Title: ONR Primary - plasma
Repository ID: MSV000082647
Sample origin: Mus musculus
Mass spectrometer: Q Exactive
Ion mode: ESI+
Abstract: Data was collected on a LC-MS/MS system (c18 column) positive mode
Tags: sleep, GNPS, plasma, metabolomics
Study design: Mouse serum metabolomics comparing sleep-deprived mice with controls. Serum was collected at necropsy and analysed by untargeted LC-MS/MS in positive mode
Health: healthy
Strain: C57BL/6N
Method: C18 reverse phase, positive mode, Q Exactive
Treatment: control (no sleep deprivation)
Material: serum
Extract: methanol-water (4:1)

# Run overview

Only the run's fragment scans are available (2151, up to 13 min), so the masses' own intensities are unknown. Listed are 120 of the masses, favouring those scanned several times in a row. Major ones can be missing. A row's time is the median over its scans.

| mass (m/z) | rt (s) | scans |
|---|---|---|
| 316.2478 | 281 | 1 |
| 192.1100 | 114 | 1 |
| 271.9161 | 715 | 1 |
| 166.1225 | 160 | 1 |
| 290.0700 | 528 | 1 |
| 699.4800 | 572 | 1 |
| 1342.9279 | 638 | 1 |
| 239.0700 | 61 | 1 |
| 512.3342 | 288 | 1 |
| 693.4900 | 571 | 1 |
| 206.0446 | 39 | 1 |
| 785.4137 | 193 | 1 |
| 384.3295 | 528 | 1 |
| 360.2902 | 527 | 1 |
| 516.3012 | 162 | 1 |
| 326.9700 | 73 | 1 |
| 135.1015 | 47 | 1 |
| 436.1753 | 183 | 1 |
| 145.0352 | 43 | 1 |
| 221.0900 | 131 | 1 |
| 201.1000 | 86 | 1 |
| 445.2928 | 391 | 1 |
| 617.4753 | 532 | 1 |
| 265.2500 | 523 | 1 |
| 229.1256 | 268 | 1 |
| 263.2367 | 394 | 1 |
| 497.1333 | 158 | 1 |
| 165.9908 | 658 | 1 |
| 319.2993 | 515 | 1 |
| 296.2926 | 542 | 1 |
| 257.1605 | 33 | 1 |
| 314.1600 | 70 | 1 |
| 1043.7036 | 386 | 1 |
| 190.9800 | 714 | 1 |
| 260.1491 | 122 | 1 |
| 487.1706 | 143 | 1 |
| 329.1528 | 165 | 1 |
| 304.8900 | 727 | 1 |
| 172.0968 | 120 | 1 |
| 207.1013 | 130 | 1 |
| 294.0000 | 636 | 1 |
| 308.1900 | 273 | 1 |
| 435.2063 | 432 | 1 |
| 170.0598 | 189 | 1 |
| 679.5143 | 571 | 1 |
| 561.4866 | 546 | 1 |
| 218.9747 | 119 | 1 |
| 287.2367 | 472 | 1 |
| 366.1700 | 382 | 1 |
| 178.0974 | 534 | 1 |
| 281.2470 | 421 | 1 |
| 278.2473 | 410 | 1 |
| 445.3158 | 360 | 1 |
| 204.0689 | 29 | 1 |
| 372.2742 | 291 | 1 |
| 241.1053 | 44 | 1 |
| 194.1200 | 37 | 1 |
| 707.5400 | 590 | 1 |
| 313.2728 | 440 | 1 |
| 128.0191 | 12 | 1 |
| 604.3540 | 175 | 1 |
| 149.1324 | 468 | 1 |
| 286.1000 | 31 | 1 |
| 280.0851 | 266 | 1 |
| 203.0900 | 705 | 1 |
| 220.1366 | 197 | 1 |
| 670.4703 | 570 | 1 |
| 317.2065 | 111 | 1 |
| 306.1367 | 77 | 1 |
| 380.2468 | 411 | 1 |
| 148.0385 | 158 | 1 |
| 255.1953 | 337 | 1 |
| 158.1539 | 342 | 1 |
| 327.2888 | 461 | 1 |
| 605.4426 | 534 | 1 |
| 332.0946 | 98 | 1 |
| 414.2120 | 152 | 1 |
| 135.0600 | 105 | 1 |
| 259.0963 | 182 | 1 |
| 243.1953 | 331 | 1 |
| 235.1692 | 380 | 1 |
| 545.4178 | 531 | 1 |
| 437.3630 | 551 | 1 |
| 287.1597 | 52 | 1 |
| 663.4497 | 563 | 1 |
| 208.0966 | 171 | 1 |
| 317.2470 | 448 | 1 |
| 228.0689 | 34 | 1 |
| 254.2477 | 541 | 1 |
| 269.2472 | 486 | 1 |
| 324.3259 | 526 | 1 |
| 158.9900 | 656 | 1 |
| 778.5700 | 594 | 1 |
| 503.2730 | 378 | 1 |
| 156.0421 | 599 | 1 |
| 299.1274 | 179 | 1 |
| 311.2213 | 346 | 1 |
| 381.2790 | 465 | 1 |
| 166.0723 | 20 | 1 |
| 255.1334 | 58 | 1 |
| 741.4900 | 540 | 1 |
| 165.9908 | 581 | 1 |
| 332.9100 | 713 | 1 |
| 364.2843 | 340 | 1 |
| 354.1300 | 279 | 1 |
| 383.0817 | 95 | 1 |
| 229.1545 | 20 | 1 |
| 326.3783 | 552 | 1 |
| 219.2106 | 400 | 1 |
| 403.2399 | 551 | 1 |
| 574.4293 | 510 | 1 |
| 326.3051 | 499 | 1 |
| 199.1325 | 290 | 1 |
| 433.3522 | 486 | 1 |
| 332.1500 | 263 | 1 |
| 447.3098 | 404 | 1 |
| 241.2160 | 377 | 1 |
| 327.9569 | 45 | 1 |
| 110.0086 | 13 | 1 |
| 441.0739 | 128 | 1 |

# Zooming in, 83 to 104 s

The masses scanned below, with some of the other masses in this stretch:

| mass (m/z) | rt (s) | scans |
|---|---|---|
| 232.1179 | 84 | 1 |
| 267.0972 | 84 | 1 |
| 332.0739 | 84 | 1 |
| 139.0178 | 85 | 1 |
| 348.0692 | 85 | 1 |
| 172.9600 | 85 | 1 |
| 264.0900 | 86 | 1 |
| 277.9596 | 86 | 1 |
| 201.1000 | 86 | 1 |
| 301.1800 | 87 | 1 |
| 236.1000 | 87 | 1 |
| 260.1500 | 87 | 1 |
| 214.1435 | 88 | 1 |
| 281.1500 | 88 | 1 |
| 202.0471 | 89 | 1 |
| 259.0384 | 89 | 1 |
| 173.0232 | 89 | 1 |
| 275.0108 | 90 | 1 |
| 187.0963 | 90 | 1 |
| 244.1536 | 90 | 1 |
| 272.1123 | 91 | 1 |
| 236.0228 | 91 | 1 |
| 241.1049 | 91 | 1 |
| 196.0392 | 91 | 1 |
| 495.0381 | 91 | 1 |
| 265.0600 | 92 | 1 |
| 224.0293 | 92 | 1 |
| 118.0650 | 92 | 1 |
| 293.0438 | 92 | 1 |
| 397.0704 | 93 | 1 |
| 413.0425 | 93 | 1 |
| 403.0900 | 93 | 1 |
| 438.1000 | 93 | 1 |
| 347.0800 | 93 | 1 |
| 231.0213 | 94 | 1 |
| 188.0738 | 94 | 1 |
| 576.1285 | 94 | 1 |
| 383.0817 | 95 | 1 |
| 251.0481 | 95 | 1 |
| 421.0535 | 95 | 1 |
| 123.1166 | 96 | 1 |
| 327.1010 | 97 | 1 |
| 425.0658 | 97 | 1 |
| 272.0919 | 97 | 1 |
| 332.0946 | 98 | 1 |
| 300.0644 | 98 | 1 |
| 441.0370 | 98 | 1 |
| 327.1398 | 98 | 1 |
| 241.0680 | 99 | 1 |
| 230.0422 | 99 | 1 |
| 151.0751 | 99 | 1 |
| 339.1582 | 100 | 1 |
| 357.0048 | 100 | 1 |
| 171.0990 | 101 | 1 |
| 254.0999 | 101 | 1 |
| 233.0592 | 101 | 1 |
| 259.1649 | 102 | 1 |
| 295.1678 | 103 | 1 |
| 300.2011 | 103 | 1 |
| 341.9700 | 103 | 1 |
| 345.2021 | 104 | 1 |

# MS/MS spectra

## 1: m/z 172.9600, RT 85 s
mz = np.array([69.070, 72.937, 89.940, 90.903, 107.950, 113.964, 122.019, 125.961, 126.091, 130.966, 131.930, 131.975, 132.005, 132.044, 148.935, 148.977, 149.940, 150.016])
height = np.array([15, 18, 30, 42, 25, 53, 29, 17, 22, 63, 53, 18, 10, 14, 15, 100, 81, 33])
Reads as inorganic or metal-containing ion. (p = 0.80)

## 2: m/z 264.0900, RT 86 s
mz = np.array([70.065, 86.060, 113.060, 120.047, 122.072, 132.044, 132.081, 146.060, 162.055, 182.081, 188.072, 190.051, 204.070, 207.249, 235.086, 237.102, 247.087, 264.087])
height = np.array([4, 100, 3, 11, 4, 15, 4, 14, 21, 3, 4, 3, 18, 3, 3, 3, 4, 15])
Mass differences fit C2H4O2 to 204.070. Small ions: 86.060 C4H8NO+. Candidate ion formulas, none certain: C10H18NO5S+, score 0.50; C13H15ClN3O+, score 0.13. The first would be C10H17NO5S as [M+H]+.

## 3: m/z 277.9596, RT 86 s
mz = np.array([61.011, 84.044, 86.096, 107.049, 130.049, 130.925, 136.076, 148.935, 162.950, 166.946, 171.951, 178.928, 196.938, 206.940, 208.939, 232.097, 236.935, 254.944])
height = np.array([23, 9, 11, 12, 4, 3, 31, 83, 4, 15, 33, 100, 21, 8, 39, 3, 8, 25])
Reads as inorganic or metal-containing ion. (p = 0.65)

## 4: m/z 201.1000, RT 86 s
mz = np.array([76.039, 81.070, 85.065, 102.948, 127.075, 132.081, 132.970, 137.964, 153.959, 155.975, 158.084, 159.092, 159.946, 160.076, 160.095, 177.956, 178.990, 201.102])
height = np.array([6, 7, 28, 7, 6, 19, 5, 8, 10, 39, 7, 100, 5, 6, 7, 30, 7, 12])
Small ions: 159.092 C10H11N2+, 132.081 C9H10N+, 85.065 C5H9O+, 81.070 C6H9+, 76.039 C2H6NO2+.

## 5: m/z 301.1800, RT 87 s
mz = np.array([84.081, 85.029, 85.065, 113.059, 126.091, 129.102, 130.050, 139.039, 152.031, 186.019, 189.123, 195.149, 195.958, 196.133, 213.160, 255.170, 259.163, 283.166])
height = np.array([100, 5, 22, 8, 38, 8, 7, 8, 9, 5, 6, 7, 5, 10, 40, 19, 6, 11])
Small ions: 139.039 C7H7O3+, 129.102 C6H13N2O+, 126.091 C7H12NO+, 85.065 C5H9O+, 84.081 C5H10N+.

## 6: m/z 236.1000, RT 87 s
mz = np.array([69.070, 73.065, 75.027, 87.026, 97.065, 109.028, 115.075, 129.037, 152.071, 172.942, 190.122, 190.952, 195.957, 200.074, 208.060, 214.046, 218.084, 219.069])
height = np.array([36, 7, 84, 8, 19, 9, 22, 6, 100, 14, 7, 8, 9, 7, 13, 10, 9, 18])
Small ions: 152.071 C8H10NO2+, 115.075 C6H11O2+, 109.028 C6H5O2+, 97.065 C6H9O+, 69.070 C5H9+.

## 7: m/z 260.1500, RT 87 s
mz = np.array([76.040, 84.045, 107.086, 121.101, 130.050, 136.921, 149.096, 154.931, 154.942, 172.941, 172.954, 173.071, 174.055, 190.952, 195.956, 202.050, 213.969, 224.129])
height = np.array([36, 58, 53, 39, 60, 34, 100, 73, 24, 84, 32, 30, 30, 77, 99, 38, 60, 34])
Ion formula probably C13H18N5O+. The call may need more than this one scan. Much of the strong signal is not assigned to this ion.

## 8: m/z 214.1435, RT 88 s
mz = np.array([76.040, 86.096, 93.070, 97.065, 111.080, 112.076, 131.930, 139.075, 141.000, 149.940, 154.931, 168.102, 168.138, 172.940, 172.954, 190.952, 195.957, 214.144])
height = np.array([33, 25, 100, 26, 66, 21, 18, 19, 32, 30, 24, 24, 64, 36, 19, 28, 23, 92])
The ion is C11H20NO3+. (p = 0.99)

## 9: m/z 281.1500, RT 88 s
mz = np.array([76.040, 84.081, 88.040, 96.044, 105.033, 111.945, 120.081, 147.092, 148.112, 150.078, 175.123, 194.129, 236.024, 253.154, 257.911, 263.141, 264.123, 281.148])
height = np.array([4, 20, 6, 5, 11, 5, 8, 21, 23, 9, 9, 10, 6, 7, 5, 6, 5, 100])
Mass differences fit NH3 to 264.123, CO to 253.154. Small ions: 148.112 C10H14N+, 147.092 C9H11N2+, 120.081 C8H10N+, 84.081 C5H10N+. Candidate ion formulas, none certain: C14H21N2O4+, score 0.86. The first would be C14H20N2O4 as [M+H]+.

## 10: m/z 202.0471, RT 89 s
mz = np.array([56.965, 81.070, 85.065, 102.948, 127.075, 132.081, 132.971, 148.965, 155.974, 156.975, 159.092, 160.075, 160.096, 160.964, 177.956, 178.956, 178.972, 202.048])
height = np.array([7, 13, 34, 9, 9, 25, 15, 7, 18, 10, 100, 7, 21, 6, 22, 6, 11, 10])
The ion is C9H9NNaO3+. Another ion of the same compound would help confirm this. Much of the strong signal is not assigned to this ion.

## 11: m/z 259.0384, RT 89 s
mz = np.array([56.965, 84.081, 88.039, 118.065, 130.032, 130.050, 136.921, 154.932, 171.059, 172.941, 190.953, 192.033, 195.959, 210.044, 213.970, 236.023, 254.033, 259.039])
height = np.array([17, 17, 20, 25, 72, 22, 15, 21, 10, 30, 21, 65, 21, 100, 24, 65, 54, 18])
Small ions: 130.050 C5H8NO3+, 118.065 C8H8N+, 88.039 C3H6NO2+, 84.081 C5H10N+.

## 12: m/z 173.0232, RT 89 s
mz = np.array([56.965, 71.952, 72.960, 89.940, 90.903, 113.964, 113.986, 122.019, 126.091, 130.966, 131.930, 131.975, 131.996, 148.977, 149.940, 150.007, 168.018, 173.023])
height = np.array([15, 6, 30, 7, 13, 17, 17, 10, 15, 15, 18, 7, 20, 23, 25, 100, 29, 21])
Not annotated.

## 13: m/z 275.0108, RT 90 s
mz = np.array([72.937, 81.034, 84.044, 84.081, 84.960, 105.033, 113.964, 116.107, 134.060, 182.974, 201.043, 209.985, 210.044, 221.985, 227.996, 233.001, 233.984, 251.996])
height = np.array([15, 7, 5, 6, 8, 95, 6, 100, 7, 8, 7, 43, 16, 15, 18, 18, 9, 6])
Likely iron adduct ion: FeC11H11N2O3+. (p = 0.72)

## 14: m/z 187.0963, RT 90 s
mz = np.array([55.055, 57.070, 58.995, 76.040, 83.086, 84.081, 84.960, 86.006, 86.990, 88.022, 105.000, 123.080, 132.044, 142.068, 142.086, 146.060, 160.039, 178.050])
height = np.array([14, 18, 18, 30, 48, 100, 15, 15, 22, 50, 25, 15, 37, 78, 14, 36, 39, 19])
Mass differences fit CH2O2 + H2O to 123.080, C5H8O4 to 55.055. Small ions: 142.086 C7H12NO2+, 123.080 C8H11O+, 84.081 C5H10N+, 83.086 C6H11+, 57.070 C4H9+.

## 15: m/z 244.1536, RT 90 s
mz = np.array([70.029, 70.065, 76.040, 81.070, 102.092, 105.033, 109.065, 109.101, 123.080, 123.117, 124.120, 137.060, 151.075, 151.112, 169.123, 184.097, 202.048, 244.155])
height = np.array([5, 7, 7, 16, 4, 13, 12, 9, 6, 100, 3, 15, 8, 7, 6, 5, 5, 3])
The ion is C12H22NO4+. (p = 0.99) Likely class: Carboxylic acids and derivatives.

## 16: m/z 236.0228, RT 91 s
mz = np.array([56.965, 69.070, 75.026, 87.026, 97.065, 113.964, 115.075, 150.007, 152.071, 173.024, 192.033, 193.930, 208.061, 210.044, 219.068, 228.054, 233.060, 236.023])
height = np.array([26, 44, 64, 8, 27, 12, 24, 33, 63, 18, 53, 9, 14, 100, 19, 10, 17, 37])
Mass differences fit CO2 to 192.033. Small ions: 97.065 C6H9O+, 69.070 C5H9+.

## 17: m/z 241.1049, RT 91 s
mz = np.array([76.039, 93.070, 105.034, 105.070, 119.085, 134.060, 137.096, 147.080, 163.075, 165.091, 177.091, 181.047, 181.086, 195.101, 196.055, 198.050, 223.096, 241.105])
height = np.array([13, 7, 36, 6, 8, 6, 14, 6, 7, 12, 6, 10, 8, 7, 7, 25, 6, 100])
Small ions: 137.096 C9H13O+, 105.070 C8H9+, 76.039 C2H6NO2+.

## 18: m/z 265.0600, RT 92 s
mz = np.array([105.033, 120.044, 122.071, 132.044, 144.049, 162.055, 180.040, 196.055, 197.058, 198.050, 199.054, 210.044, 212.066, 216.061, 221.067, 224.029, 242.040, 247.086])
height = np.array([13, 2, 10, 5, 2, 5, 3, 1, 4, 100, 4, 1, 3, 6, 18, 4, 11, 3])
Small ions: 122.071 C6H8N3+. Candidate ion formulas, none certain: C7H13N4O5S+, score 0.10.

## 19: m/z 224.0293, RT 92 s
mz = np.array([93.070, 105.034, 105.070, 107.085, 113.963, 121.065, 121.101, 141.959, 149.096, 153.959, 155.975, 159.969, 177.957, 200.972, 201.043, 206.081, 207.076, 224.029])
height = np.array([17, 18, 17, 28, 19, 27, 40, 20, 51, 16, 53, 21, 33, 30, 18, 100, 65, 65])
Not annotated.

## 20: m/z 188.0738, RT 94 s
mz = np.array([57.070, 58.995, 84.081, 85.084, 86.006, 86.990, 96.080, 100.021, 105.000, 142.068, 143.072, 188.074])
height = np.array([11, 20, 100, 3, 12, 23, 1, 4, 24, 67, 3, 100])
C8H14NO2S+; most likely C8H13NO2S as [M+H]+. No structure assigned. (p = 0.91). Likely class: Carboxylic acids and derivatives.
Chance of each structure for C8H13NO2S [M+H]+:
  2-butan-2-yl-4,5-dihydro-1,3-thiazole-4-carboxylic acid, CCC(C)C1=NC(C(=O)O)CS1: 0.34
  CCCCC1=NC(C(=O)O)CS1 (in silico): 0.11
  none of these: 0.55

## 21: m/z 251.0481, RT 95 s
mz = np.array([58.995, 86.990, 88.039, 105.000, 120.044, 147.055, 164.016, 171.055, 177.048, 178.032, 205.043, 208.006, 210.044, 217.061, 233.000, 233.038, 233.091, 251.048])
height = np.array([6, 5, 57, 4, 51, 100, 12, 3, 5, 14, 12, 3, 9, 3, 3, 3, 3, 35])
C11H11N2O3S+; most likely C11H10N2O3S as [M+H]+. No structure assigned. (p = 0.97).
Chance of each structure for C11H10N2O3S [M+H]+:
  O=C(O)C1CSC2(N1)C(=O)Nc1ccccc12: 0.26
  O=C(O)C1CSC2Nc3ccccc3C(=O)N21 (in silico): 0.09
  none of these: 0.65

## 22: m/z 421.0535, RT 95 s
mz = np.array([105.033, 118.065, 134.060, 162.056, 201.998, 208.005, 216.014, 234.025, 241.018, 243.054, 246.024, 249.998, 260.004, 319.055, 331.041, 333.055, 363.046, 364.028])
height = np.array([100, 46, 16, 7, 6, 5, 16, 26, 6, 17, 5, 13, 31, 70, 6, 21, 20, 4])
Small ions: 118.065 C8H8N+.

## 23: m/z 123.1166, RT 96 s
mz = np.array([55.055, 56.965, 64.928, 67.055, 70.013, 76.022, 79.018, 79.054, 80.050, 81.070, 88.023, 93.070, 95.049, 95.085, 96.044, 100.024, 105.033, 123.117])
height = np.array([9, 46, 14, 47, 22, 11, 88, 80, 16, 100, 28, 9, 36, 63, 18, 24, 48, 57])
Mass differences fit C2H4 to 95.085, C3H6 to 81.070, C4H8 to 67.055. Ion formula probably C9H15+. The call may need more than this one scan.

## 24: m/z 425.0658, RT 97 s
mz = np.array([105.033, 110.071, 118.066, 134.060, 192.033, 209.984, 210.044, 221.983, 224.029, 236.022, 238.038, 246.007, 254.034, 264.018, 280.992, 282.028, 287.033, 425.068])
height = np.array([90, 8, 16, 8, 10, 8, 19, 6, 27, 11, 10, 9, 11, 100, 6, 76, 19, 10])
Small ions: 118.066 C8H8N+, 110.071 C5H8N3+.

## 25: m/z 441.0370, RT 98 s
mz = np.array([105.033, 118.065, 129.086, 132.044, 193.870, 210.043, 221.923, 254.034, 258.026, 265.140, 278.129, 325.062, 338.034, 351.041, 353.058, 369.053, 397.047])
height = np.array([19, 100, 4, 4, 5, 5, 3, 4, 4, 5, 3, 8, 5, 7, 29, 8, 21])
Mass differences fit CO2 to 397.047. Small ions: 118.065 C8H8N+.

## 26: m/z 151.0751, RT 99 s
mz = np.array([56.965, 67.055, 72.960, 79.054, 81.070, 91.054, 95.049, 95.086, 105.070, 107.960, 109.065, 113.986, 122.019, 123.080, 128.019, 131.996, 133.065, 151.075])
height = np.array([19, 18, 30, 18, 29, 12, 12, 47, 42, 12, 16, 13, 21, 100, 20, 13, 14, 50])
The ion is C9H11O2+. (p = 1.00).
Chance of each structure for C9H12O3 [M+H-H2O]+:
  4-(cyclopenten-1-yl)-4-oxobutanoic acid, O=C(O)CCC(=O)C1=CCCC1: 0.12
  3-(4-oxocyclohex-2-en-1-yl)propanoic acid, O=C(O)CCC1C=CC(=O)CC1: 0.08
  none of these: 0.80

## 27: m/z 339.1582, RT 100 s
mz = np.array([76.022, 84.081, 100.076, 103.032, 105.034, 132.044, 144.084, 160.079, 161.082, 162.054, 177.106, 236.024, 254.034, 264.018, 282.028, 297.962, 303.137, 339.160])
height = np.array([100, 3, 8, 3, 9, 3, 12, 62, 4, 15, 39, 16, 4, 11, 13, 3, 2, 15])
Mass differences fit C6H10O5 to 177.106. Small ions: 100.076 C5H10NO+. Candidate ion formulas, none certain: C13H27N2O6S+, score 0.42.

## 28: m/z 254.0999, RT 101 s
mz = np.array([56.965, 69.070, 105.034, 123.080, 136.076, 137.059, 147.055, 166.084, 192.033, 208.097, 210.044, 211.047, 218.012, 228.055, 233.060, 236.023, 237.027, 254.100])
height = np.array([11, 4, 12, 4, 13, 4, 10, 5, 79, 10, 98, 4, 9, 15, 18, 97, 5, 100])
Ion formula probably C10H17NNaO5+. Another ion of the same compound would help confirm this. Much of the strong signal is not assigned to this ion.

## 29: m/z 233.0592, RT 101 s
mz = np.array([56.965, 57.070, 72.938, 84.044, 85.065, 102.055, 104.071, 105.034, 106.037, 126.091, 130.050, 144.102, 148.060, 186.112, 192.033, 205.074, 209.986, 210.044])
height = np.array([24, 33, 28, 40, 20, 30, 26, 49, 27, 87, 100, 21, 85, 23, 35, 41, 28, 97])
Small ions: 148.060 C5H10NO4+, 130.050 C5H8NO3+, 126.091 C7H12NO+, 84.044 C4H6NO+, 57.070 C4H9+.

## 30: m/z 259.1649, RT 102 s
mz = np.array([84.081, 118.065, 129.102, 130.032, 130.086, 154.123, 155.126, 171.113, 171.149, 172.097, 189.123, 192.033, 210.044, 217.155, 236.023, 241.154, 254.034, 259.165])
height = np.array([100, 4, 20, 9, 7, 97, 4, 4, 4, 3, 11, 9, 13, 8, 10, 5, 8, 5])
C12H23N2O4+; most likely C12H22N2O4 as [M+H]+. No structure assigned. (p = 0.95).
Chance of each structure for C12H22N2O4 [M+H]+:
  CCCC(=O)NCCCCC(NC(C)=O)C(=O)O (in silico): 0.20
  CCCC(=O)NC(CCCCNC(C)=O)C(=O)O (in silico): 0.04
  none of these: 0.76

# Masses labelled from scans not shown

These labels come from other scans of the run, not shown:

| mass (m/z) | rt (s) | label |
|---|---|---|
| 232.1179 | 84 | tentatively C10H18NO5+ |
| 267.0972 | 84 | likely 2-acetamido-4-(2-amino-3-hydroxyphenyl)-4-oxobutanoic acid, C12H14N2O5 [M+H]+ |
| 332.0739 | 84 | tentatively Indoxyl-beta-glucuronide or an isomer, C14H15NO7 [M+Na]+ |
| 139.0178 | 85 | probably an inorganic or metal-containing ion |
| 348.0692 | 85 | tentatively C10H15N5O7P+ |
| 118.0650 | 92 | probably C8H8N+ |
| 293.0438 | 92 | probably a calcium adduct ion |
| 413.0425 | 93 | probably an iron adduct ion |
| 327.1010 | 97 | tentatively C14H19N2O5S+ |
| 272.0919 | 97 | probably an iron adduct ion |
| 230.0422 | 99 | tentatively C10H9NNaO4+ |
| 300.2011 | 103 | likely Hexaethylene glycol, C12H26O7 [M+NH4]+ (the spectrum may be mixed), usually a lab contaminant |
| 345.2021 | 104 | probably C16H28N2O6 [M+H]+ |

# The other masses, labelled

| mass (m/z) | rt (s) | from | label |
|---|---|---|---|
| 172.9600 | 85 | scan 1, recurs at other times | probably an inorganic or metal-containing ion (perhaps background, or a peak's tail) |
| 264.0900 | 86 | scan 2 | unassigned |
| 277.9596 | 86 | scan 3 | probably an inorganic or metal-containing ion |
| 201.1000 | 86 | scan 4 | unassigned |
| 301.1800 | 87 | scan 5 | unassigned |
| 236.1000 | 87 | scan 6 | unassigned |
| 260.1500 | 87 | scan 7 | tentatively C13H18N5O+ (the spectrum may be mixed) |
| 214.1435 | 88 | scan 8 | C11H20NO3+ |
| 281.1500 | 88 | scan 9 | unassigned |
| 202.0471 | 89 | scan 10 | probably C9H9NNaO3+ (the spectrum may be mixed) |
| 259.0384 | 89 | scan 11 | unassigned |
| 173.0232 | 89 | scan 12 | unassigned |
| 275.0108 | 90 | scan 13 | probably an iron adduct ion |
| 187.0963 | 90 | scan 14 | unassigned |
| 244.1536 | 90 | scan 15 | C12H22NO4+ |
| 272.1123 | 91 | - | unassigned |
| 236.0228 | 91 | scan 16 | unassigned |
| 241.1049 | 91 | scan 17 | unassigned |
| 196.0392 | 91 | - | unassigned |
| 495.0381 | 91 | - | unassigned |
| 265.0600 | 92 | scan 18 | unassigned |
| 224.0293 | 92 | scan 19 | unassigned |
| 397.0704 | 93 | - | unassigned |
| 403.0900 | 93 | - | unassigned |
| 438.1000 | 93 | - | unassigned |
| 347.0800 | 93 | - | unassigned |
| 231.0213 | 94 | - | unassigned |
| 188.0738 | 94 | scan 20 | probably C8H13NO2S [M+H]+ |
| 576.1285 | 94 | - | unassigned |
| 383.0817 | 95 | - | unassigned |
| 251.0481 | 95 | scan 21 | probably C11H10N2O3S [M+H]+ |
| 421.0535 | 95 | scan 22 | unassigned |
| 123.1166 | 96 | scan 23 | tentatively C9H15+ |
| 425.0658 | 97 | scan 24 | unassigned |
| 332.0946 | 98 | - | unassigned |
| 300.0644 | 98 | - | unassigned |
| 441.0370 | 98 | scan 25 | unassigned |
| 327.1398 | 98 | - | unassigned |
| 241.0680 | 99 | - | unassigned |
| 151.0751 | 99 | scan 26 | C9H11O2+ |
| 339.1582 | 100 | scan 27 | unassigned |
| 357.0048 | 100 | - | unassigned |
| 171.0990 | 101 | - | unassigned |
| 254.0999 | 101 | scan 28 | tentatively C10H17NNaO5+ (the spectrum may be mixed) |
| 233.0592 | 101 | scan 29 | unassigned |
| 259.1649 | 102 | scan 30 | probably C12H22N2O4 [M+H]+ |
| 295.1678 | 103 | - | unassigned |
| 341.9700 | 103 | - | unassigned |